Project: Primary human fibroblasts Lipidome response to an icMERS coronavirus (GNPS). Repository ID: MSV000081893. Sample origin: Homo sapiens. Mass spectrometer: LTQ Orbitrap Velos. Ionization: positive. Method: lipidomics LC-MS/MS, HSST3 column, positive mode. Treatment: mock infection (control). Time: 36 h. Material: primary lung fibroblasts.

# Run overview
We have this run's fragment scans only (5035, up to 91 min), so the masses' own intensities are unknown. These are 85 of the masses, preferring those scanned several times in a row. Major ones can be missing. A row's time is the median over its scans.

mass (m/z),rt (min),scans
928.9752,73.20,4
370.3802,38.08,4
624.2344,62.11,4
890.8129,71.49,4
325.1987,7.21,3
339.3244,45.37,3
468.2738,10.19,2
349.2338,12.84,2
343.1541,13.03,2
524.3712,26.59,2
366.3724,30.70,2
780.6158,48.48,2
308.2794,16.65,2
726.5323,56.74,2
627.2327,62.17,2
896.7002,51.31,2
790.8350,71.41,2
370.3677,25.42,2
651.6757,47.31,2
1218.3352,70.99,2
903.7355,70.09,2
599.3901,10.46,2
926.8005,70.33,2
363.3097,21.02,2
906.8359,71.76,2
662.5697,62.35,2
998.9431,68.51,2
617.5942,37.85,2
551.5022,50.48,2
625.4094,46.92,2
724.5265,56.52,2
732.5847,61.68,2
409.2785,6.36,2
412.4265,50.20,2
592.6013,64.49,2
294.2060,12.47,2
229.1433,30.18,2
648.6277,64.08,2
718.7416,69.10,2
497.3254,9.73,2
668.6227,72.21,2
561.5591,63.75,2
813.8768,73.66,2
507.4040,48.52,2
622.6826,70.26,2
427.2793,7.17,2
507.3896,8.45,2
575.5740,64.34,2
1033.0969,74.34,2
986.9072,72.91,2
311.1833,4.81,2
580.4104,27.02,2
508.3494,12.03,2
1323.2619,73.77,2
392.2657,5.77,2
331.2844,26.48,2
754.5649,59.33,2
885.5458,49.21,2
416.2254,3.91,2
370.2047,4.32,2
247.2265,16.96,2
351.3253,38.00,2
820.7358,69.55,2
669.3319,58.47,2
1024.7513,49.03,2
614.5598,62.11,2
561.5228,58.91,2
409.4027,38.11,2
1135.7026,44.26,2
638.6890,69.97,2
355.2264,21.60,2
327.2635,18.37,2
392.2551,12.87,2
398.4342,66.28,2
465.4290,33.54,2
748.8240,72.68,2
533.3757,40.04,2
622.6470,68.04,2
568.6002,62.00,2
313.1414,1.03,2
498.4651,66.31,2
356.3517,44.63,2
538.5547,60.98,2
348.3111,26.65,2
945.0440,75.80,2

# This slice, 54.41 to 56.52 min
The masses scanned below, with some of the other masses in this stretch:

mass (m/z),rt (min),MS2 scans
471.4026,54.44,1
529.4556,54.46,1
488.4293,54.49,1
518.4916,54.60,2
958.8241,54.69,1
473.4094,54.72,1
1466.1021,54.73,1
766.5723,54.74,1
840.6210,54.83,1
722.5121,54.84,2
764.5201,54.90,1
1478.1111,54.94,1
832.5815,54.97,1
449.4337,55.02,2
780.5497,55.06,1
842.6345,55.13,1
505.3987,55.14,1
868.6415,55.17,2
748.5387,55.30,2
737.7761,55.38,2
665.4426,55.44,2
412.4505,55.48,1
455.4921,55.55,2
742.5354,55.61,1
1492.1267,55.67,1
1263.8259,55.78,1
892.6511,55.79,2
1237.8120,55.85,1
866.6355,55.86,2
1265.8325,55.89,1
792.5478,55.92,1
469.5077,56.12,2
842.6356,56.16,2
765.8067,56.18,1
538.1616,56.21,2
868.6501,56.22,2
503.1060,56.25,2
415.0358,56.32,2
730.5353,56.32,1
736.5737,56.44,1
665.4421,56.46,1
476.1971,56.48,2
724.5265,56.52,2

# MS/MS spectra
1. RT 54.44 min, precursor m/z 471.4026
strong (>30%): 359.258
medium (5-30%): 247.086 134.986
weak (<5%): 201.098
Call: Tentative composition C28H55O5+. A better scan would help confirm this. Much of the strong signal is not assigned to this ion.

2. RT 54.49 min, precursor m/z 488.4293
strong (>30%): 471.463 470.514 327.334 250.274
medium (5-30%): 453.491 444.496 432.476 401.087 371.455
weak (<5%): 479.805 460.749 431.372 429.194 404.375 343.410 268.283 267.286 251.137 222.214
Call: Tentative composition C28H58NO5+. This ion alone may not settle the call. Much of the strong signal is not assigned to this ion.

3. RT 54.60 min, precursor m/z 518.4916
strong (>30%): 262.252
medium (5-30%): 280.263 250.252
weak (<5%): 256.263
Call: Ion formula C34H64NO2+; adduct and structure open. Estimated probability 1.00.
Peaks: 250.252: C17H32N+; 262.252: C18H32N+; 280.263: C18H34NO+

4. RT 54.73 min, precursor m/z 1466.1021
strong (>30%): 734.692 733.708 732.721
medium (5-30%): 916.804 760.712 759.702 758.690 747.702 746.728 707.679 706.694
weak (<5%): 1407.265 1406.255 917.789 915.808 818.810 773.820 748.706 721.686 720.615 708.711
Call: Tentative composition C81H159O17P2+. Much of the strong signal is not assigned to this ion.

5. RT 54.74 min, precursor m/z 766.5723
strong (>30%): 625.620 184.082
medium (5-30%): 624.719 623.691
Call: Tentative composition C44H81NO7P+. A better scan would help confirm this.

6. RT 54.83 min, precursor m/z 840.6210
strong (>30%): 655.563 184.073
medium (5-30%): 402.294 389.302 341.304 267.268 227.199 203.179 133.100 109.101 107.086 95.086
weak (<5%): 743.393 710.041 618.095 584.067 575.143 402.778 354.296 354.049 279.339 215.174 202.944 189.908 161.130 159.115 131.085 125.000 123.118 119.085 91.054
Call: Small ions: 109.101 C8H13+, 107.086 C8H11+, 95.086 C7H11+.

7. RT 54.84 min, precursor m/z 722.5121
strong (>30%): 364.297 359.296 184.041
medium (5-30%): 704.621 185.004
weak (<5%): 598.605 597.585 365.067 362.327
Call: Ion formula C41H73NO7P+; adduct and structure open. Estimated probability 0.97. Class: Glycerophospholipids. A better scan would help confirm this.
Peaks: 359.296: C24H39O2+; 362.327: C20H44NO4+

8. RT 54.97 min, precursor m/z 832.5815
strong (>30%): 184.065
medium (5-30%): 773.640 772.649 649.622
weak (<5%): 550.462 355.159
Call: Tentative composition C48H83NO8P+. A better scan would help confirm this. Estimated probability 0.79.

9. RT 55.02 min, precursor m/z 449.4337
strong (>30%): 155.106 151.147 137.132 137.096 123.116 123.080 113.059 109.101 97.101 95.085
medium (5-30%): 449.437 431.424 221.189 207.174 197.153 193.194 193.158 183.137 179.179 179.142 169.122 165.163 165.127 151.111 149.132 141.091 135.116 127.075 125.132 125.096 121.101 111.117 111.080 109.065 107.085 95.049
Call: Level 4: C30H57O2+.
Peaks: 95.049: C6H7O+; 95.085: C7H11+; 97.101: C7H13+; 107.085: C8H11+; 109.065: C7H9O+; 109.101: C8H13+; 111.080: C7H11O+; 111.117: C8H15+; 113.059: C6H9O2+; 121.101: C9H13+; 123.080: C8H11O+; 123.116: C9H15+; 125.096: C8H13O+; 125.132: C9H17+; 127.075: C7H11O2+; 135.116: C10H15+; 137.096: C9H13O+; 137.132: C10H17+; 141.091: C8H13O2+; 149.132: C11H17+; 151.111: C10H15O+; 151.147: C11H19+; 155.106: C9H15O2+; 165.127: C11H17O+; 165.163: C12H21+; 169.122: C10H17O2+; 179.142: C12H19O+; 179.179: C13H23+; 183.137: C11H19O2+; 193.158: C13H21O+; 193.194: C14H25+; 197.153: C12H21O2+; 207.174: C14H23O+; 221.189: C15H25O+; 431.424: C30H55O+ (loss of H2O); 449.437: C30H57O2+ (precursor)

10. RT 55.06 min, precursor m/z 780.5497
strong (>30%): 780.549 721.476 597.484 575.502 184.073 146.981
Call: Ion C42H80NNaO8P+, likely [M+Na]+ of C42H80NO8P; structure open. Estimated probability 0.96. Class: Glycerophospholipids.
Peaks: 146.981: C2H5NaO4P+; 721.476: C39H71NaO8P+ (loss of C3H9N); 780.549: C42H80NNaO8P+ (precursor)

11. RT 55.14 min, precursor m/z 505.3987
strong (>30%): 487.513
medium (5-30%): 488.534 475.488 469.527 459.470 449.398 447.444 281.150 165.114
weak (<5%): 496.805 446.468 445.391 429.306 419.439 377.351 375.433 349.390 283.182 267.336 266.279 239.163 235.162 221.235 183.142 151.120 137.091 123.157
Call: Likely siloxane background ion. A better scan would help confirm this. Estimated probability 0.93.

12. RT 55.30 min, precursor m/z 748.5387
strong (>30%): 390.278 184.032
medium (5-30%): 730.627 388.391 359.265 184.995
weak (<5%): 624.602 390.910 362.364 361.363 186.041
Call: Tentative composition C36H78NO14+. The call may need more than this one scan. Estimated probability 0.54.
Peaks: 388.391: C27H50N+; 390.278: C27H36NO+

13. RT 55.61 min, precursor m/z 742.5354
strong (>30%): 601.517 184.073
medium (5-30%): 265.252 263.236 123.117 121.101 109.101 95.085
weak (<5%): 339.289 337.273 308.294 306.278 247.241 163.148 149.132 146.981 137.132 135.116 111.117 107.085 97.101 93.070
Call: Ion formula C41H77NO8P+; adduct and structure open. Estimated probability 1.00. Class: Glycerophospholipids.
Peaks: 95.085: C7H11+; 97.101: C7H13+; 109.101: C8H13+; 121.101: C9H13+; 123.117: C9H15+; 135.116: C10H15+; 184.073: C5H15NO4P+; 263.236: C18H31O+; 265.252: C18H33O+; 306.278: C20H36NO+; 601.517: C39H69O4+

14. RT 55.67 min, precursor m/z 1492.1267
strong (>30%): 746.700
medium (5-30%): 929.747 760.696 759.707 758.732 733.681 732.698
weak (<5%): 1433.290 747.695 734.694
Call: Tentative composition C82H161N2O16P2+. This ion alone may not settle the call. Much of the strong signal is not assigned to this ion.

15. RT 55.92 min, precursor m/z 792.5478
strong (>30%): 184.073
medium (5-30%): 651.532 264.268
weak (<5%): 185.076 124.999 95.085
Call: Precursor ion composition C45H79NO8P+; no structure assigned.
Peaks: 184.073: C5H15NO4P+; 264.268: C18H34N+; 651.532: C43H71O4+

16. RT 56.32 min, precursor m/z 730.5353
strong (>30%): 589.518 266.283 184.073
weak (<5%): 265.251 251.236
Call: Ion formula C40H77NO8P+; adduct and structure open. Estimated probability 0.99. Class: Glycerophospholipids.
Peaks: 184.073: C5H15NO4P+; 266.283: C18H36N+; 589.518: C38H69O4+

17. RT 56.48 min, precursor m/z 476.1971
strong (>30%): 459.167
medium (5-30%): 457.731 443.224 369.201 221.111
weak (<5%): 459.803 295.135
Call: Likely siloxane background ion. A better scan would help confirm this. Estimated probability 0.93.

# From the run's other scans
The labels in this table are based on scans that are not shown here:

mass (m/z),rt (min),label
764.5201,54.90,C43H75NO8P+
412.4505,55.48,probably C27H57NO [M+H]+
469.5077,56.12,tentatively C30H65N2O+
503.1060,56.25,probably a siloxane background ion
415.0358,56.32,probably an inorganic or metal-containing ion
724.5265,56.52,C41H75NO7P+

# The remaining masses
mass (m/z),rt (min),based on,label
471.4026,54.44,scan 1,tentatively C28H55O5+ (the spectrum may be mixed)
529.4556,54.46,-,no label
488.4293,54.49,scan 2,tentatively C28H58NO5+ (the spectrum may be mixed)
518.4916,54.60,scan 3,C34H64NO2+
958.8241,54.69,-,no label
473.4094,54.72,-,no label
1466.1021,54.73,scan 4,tentatively C81H159O17P2+ (the spectrum may be mixed)
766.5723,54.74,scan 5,tentatively C44H81NO7P+
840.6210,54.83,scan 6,no label
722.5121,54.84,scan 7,probably C41H73NO7P+
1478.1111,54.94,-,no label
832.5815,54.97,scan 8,tentatively C48H83NO8P+
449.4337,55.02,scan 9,C30H57O2+
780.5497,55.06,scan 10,probably C42H80NO8P [M+Na]+
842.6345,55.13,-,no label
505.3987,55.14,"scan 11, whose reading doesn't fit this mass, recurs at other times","no label (perhaps background, or a peak's tail)"
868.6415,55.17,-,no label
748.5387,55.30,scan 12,tentatively C36H78NO14+
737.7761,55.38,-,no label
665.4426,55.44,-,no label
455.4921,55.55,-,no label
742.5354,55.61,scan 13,C41H77NO8P+
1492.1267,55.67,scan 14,tentatively C82H161N2O16P2+ (the spectrum may be mixed)
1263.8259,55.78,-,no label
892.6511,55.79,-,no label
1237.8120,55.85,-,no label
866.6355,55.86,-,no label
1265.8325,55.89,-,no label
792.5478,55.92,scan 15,C45H79NO8P+
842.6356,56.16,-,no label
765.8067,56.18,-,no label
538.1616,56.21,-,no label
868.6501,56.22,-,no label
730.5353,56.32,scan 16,C40H77NO8P+
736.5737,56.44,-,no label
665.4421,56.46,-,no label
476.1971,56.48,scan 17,probably a siloxane background ion